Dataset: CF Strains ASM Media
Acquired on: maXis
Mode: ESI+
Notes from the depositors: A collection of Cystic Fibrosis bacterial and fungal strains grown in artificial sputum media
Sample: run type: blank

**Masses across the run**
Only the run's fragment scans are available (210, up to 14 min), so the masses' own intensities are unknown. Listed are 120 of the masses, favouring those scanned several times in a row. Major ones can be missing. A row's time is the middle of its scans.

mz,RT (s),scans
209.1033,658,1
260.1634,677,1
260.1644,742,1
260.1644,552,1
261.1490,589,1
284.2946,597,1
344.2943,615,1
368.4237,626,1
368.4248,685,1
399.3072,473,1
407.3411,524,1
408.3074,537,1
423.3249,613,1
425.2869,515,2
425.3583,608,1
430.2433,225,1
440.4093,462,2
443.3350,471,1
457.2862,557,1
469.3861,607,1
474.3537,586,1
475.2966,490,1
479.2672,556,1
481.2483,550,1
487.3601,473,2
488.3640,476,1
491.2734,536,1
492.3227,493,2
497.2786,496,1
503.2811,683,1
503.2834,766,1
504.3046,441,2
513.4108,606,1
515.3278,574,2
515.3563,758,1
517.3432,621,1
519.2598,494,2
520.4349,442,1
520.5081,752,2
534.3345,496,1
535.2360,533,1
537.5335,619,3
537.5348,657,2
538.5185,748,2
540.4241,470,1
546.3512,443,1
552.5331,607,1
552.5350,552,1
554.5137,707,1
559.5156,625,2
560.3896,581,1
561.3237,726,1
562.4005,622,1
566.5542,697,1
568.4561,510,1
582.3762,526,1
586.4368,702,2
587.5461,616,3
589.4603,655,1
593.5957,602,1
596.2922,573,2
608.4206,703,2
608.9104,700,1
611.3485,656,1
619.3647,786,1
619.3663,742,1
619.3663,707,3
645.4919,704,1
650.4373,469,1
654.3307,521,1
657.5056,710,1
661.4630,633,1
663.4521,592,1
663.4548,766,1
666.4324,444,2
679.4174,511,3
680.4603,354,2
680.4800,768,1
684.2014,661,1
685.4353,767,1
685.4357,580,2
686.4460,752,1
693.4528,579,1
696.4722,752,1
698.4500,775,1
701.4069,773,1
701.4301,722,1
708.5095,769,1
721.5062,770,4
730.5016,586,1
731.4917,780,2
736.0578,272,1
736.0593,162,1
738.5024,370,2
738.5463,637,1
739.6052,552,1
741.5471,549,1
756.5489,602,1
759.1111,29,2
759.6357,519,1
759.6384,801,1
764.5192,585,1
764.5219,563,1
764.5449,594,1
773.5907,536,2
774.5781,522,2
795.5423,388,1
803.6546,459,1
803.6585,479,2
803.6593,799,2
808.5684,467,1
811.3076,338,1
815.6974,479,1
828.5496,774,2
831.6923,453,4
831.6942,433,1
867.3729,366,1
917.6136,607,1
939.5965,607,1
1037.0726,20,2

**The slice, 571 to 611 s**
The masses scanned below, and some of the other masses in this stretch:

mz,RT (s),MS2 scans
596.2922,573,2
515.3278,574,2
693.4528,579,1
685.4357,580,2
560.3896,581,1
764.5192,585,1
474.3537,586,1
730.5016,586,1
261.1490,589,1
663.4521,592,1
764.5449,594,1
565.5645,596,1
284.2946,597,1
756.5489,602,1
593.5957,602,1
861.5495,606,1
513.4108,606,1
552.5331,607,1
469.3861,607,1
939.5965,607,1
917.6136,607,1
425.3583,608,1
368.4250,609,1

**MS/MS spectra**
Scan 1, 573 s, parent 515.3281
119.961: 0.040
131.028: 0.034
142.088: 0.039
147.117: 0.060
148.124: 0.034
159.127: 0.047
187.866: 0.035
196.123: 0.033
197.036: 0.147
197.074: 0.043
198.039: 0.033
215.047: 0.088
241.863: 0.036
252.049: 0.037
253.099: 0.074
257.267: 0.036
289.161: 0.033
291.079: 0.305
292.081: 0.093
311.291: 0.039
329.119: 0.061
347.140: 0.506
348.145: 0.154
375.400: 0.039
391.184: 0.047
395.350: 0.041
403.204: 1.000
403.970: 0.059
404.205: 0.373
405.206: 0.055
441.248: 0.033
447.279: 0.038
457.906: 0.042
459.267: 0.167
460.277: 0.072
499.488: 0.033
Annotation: Likely formula C31H47O4P ([M+H]+, ion C31H48O4P+).
Peak assignments:
- 459.267 C27H40O4P+ loss of C4H8
- 403.204 C23H32O4P+ loss of C8H16
- 347.140 C19H24O4P+ loss of C12H24
- 291.079 C15H16O4P+
- 197.036 C9H10O3P+
- 147.117 C11H15+
Chance of each structure for C31H47O4P [M+H]+:
- CC(=O)CP(=O)(Oc1ccc(C(C)(C)C)cc1C(C)(C)C)Oc1ccc(C(C)(C)C)cc1C(C)(C)C (in silico): 0.06
- CC(C)(C)c1cc2c(c(C(C)(C)C)c1)OP(=O)(O)Oc1c(cc(C(C)(C)C)cc1C(C)(C)C)CCC2: 0.06
- other: 0.88

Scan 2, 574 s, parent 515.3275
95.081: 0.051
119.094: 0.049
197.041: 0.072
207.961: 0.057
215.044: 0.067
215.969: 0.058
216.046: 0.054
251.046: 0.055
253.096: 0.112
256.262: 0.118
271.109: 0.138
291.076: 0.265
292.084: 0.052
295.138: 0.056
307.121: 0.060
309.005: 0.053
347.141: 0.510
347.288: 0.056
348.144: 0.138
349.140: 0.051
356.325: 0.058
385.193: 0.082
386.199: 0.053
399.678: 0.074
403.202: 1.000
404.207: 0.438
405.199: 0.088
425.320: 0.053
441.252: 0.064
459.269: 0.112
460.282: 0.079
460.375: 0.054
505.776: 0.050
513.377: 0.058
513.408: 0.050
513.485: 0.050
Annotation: Likely formula C31H47O4P ([M+H]+, ion C31H48O4P+).
Peak assignments:
- 459.269 C27H40O4P+ loss of C4H8
- 441.252 C27H38O3P+ loss of C4H10O
- 403.202 C23H32O4P+ loss of C8H16
- 385.193 C23H30O3P+ loss of C8H18O
- 347.141 C19H24O4P+ loss of C12H24
- 291.076 C15H16O4P+
- 271.109 C13H20O4P+
- 251.046 C12H12O4P+
Chance of each structure for C31H47O4P [M+H]+:
- CC(=O)CP(=O)(Oc1ccc(C(C)(C)C)cc1C(C)(C)C)Oc1ccc(C(C)(C)C)cc1C(C)(C)C (in silico): 0.06
- CC(C)(C)c1cc2c(c(C(C)(C)C)c1)OP(=O)(O)Oc1c(cc(C(C)(C)C)cc1C(C)(C)C)CCC2: 0.06
- other: 0.88

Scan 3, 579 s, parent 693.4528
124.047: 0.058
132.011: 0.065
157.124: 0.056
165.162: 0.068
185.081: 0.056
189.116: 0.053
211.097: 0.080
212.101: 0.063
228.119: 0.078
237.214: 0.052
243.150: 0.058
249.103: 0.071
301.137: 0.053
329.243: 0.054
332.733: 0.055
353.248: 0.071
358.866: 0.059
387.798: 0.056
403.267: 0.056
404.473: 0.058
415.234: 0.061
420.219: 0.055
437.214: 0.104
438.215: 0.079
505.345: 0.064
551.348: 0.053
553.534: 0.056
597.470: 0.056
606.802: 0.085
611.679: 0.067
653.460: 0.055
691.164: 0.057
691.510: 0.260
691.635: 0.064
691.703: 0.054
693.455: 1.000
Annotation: Low-mass fragments fit 157.124 C9H17O2+. No formula scored well. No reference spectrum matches.

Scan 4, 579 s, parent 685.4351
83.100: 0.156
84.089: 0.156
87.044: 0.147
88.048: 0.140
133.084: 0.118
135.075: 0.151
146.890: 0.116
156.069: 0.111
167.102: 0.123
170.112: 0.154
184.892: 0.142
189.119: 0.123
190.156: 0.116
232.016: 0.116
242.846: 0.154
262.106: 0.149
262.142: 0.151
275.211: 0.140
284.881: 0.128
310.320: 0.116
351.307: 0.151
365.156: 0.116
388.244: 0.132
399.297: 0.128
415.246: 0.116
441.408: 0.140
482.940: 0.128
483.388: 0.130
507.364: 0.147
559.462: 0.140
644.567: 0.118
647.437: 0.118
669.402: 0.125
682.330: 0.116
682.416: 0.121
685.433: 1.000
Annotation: The ion is C42H63NaO4P+. Another ion of the same compound would help confirm this. Much of the strong signal is not assigned to this ion.

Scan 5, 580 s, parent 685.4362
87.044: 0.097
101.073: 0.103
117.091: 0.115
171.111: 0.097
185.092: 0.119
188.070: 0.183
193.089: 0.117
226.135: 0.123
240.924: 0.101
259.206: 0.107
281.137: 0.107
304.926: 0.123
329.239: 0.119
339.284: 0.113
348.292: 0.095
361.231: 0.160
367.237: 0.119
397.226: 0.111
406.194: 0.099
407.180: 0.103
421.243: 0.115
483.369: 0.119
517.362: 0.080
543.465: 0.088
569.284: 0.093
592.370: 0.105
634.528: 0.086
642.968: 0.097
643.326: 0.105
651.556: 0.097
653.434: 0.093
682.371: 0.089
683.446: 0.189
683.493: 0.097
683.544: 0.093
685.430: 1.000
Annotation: Tentative composition C42H63NaO4P+. Another ion of the same compound would help confirm this.

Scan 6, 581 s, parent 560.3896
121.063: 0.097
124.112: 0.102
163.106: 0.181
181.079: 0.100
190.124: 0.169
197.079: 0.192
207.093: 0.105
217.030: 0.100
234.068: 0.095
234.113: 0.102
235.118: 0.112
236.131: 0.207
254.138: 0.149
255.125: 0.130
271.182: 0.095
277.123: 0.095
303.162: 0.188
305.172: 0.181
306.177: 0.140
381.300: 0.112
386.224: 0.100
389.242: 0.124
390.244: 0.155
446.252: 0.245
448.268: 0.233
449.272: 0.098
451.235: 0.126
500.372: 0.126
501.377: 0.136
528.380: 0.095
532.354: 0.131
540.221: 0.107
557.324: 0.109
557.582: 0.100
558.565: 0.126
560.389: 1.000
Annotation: Tentative composition C31H55NNaO6+. This scan alone may not settle the call.

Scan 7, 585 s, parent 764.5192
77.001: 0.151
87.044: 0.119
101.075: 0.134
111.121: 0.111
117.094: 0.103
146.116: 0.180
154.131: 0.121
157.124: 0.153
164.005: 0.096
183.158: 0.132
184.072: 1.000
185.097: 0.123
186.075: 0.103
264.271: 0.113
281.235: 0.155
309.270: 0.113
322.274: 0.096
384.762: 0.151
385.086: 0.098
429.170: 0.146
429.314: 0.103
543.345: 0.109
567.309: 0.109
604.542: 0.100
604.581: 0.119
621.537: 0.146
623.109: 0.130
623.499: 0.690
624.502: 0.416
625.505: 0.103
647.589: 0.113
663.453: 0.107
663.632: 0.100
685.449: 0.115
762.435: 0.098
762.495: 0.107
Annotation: Tentative composition C43H75NO8P+.
Peak assignments:
- 663.453 C42H64O4P+
- 567.309 C30H48O8P+ loss of C13H27N
- 543.345 C29H52O7P+
- 429.314 C24H46O4P+
- 429.170 C20H30O8P+
- 322.274 C20H36NO2+
- 185.097 C13H13O+
- 184.072 C5H15NO4P+
- 157.124 C9H17O2+
- 87.044 C4H7O2+

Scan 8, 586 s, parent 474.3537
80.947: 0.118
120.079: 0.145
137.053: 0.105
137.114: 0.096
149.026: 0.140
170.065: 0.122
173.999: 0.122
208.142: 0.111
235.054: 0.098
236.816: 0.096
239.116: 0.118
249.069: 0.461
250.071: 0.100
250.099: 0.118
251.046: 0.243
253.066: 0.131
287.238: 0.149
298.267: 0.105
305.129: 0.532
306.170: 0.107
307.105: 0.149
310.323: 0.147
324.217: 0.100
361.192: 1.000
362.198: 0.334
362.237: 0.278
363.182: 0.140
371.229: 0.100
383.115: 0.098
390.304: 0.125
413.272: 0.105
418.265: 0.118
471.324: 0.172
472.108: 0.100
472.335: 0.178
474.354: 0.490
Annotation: Tentative composition C29H48NO4+. This scan alone may not settle the call. Much of the strong signal is not assigned to this ion.

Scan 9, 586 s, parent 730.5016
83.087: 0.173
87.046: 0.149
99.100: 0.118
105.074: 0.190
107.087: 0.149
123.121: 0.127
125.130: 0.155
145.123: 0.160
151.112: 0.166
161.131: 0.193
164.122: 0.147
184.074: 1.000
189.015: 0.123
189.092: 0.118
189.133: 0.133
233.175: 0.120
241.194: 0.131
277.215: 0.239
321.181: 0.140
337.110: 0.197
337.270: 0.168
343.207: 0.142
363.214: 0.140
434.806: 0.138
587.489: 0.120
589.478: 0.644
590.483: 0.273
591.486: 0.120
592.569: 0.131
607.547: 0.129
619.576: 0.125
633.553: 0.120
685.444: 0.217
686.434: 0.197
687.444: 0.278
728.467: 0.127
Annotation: Tentative composition C39H73NO9P+.
Peak assignments:
- 686.434 C36H65NO9P+ loss of C3H8
- 685.444 C37H66O9P+ loss of C2H7N
- 363.214 C21H31O5+
- 343.207 C25H27O+
- 321.181 C15H30O5P+
- 277.215 C18H29O2+
- 241.194 C18H25+
- 233.175 C12H25O4+
- 189.092 C12H13O2+
- 189.015 C3H10O7P+
- 151.112 C10H15O+
- 145.123 C8H17O2+

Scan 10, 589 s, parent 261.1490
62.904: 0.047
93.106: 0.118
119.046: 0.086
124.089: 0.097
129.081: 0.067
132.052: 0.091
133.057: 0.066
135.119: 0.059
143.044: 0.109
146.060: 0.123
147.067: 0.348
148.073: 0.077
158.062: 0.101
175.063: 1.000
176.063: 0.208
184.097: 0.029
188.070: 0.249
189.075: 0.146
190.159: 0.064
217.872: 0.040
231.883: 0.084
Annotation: Tentative composition C16H21O3+. Much of the strong signal is not assigned to this ion.

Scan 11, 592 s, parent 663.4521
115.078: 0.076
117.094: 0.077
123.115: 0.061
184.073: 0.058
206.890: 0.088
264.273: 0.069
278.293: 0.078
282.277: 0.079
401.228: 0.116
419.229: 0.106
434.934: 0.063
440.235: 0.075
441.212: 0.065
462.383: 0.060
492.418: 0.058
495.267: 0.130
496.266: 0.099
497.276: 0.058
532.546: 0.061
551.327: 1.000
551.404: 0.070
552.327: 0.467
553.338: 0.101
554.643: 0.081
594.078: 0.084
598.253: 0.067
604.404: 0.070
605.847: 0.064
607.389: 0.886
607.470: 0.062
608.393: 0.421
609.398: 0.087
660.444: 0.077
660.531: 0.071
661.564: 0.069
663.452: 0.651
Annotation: [M+H]+ of C42H63O4P; a weak lead is Tris(2,4-di-tert-butylphenyl)phosphate, CC(C)(C)c1ccc(OP(=O)(Oc2ccc(C(C)(C)C)cc2C(C)(C)C)Oc2ccc(C(C)(C)C)cc2C(C)(C)C)c(C(C)(C)C)c1 or something close to it. This scan alone may not settle the call.
Peak assignments:
- 663.452 C42H64O4P+ precursor
- 607.389 C38H56O4P+ loss of C4H8
- 551.327 C34H48O4P+ loss of C8H16
- 495.267 C30H40O4P+ loss of C12H24
Chance of each structure for C42H63O4P [M+H]+:
- Tris(2,4-di-tert-butylphenyl)phosphate, CC(C)(C)c1ccc(OP(=O)(Oc2ccc(C(C)(C)C)cc2C(C)(C)C)Oc2ccc(C(C)(C)C)cc2C(C)(C)C)c(C(C)(C)C)c1: 0.38
- tris(2,6-ditert-butylphenyl) phosphate, CC(C)(C)c1cccc(C(C)(C)C)c1OP(=O)(Oc1c(C(C)(C)C)cccc1C(C)(C)C)Oc1c(C(C)(C)C)cccc1C(C)(C)C: 0.06
- other: 0.56

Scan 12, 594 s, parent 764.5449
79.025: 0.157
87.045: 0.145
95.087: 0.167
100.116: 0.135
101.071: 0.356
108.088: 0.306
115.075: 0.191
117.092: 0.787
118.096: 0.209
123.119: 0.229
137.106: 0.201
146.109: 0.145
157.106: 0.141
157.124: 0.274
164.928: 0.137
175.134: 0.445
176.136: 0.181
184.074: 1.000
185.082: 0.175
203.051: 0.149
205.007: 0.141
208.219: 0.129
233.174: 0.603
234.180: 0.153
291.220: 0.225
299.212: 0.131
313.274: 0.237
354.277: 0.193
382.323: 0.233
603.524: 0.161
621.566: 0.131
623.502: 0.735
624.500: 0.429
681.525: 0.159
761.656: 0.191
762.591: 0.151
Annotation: Tentative composition C40H79NO10P+. Likely class: Glycerophospholipids.
Peak assignments:
- 623.502 C34H72O7P+ loss of C6H7NO3
- 313.274 C19H37O3+
- 233.174 C12H25O4+
- 185.082 C9H13O4+
- 184.074 C5H15NO4P+
- 175.134 C9H19O3+
- 157.124 C9H17O2+
- 115.075 C6H11O2+
- 95.087 C7H11+
- 87.045 C4H7O2+

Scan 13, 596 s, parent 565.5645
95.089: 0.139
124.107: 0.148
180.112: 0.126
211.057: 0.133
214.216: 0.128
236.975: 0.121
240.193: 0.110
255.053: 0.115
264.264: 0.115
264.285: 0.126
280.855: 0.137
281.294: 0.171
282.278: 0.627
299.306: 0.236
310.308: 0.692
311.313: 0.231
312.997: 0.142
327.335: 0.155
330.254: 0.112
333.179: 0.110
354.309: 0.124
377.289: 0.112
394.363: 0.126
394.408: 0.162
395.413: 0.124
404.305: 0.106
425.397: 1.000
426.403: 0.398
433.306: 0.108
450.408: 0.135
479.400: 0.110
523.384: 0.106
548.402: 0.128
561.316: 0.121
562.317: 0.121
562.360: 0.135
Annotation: Tentative composition C36H73N2O2+. This scan alone may not settle the call. Much of the strong signal is not assigned to this ion.

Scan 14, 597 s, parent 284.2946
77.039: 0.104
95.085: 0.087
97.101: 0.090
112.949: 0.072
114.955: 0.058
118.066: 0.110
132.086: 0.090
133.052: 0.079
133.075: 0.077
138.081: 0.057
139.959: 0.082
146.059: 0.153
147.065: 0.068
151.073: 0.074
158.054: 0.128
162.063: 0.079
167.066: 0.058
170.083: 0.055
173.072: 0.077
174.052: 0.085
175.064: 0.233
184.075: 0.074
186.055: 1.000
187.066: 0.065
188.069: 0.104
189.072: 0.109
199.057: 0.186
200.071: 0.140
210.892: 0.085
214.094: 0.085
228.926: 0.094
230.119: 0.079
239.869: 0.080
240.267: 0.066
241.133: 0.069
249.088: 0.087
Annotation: Tentative composition C18H38NO+. Much of the strong signal is not assigned to this ion.

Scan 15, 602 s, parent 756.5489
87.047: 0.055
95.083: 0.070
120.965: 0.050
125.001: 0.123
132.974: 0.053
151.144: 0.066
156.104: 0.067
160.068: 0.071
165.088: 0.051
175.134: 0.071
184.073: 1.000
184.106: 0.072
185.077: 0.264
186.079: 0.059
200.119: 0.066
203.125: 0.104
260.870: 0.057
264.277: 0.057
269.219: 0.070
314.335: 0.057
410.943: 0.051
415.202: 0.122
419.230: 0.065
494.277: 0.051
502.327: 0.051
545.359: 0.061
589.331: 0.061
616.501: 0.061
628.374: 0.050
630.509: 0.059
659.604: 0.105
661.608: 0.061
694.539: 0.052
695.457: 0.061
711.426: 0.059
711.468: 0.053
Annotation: Likely formula C42H78NO8P ([M+H]+, ion C42H79NO8P+). Likely class: Glycerophospholipids.
Peak assignments:
- 630.509 C39H68NO5+
- 545.359 C29H54O7P+
- 502.327 C26H49NO6P+
- 415.202 C24H32O4P+
- 184.073 C5H15NO4P+
- 175.134 C9H19O3+
- 125.001 C2H6O4P+

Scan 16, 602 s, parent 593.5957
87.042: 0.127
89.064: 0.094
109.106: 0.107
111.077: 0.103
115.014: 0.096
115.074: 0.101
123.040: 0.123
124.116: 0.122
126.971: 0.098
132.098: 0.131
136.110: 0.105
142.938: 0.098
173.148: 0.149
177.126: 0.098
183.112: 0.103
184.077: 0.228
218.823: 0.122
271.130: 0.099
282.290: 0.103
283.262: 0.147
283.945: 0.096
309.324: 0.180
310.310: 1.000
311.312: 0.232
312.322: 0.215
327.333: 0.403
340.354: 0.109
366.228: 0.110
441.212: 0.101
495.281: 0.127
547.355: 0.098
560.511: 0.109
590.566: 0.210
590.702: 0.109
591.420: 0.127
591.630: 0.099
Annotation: Likely formula C38H76N2O2 ([M+H]+, ion C38H77N2O2+). Much of the strong signal is not assigned to this ion.

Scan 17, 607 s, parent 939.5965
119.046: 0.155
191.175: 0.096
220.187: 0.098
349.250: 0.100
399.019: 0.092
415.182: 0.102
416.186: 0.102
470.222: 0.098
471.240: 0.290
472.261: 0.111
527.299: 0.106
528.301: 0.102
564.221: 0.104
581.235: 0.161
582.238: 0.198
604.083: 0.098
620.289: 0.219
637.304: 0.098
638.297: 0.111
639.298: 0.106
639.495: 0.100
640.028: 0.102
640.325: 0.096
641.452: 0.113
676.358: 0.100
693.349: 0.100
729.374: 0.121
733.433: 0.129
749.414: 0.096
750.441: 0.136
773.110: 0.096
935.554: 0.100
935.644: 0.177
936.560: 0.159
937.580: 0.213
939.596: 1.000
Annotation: Tentative composition C56H84NaO10+. Another ion of the same compound would help confirm this.

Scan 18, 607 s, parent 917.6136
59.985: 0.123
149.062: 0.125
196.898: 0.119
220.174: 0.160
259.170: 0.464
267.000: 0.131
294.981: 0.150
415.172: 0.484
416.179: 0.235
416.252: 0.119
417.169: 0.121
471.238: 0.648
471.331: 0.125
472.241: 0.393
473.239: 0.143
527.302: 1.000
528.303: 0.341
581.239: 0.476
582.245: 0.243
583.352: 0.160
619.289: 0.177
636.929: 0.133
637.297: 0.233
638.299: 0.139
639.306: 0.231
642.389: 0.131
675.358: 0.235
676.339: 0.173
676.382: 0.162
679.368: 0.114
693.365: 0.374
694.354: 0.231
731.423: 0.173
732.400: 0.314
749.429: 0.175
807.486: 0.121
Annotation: Tentatively CC(C)(C)c1cc(CCC(=O)OCC(CO)(COC(=O)CCc2cc(C(C)(C)C)c(O)c(C(C)(C)C)c2)COC(=O)CCc2cc(C(C)(C)C)c(O)c(C(C)(C)C)c2)cc(C(C)(C)C)c1O (C56H84O10, [M+H]+). This scan alone may not settle the call.
Peak assignments:
- 749.429 C44H61O10+ loss of C12H24
- 693.365 C40H53O10+
- 675.358 C40H51O9+
- 637.297 C36H45O10+
- 619.289 C36H43O9+
- 583.352 C31H51O10+
- 581.239 C32H37O10+
- 527.302 C31H43O7+
- 473.239 C23H37O10+
- 471.331 C26H47O7+
- 471.238 C27H35O7+
- 417.169 C26H25O5+
- 259.170 C17H23O2+
Chance of each structure for C56H84O10 [M+H]+:
- CC(C)(C)c1cc(CCC(=O)OCC(CO)(COC(=O)CCc2cc(C(C)(C)C)c(O)c(C(C)(C)C)c2)COC(=O)CCc2cc(C(C)(C)C)c(O)c(C(C)(C)C)c2)cc(C(C)(C)C)c1O: 0.68
- other: 0.32

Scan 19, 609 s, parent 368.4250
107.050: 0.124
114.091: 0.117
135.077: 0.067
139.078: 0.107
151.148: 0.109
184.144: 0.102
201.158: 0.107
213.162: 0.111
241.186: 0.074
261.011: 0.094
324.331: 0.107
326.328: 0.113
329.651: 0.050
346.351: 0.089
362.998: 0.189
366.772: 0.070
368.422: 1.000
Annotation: Tentative composition C25H54N+. This scan alone may not settle the call.

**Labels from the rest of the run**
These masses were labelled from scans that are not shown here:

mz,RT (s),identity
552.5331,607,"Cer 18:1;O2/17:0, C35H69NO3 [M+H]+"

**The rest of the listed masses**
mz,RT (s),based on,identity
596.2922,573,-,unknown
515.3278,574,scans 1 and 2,probably C31H47O4P [M+H]+
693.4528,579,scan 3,unknown
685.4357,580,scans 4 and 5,probably C42H63NaO4P+ (the spectrum may be mixed)
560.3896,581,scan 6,tentatively C31H55NNaO6+
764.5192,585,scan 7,tentatively C43H75NO8P+
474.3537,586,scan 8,tentatively C29H48NO4+ (the spectrum may be mixed)
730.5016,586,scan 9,tentatively C39H73NO9P+
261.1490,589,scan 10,tentatively C16H21O3+ (the spectrum may be mixed)
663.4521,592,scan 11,"tentatively Tris(2,4-di-tert-butylphenyl)phosphate or an isomer, C42H63O4P [M+H]+, usually a lab contaminant"
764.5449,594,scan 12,tentatively C40H79NO10P+
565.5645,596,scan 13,tentatively C36H73N2O2+ (the spectrum may be mixed)
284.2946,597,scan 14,tentatively C18H38NO+ (the spectrum may be mixed)
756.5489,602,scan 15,probably C42H78NO8P [M+H]+
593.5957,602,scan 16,probably C38H76N2O2 [M+H]+ (the spectrum may be mixed)
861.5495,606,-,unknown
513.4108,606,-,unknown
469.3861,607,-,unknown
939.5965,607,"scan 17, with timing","probably [M+Na]+ of the molecule that gives 917.6136 (C56H84O10), usually a lab contaminant"
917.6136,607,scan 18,"tentatively CC(C)(C)c1cc(CCC(=O)OCC(CO)(COC(=O)CCc2cc(C(C)(C)C)c(O)c(C(C)(C)C)c2)COC(=O)CCc2cc(C(C)(C)C)c(O)c(C(C)(C)C)c2)cc(C(C)(C)C)c1O, C56H84O10 [M+H]+, usually a lab contaminant"
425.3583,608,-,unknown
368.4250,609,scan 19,tentatively C25H54N+

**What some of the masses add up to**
- At 607 s, 2 masses probably come from one molecule, tentatively CC(C)(C)c1cc(CCC(=O)OCC(CO)(COC(=O)CCc2cc(C(C)(C)C)c(O)c(C(C)(C)C)c2)COC(=O)CCc2cc(C(C)(C)C)c(O)c(C(C)(C)C)c2)cc(C(C)(C)C)c1O (C56H84O10), usually a lab contaminant: 917.6136 [M+H]+ and 939.5965 [M+Na]+.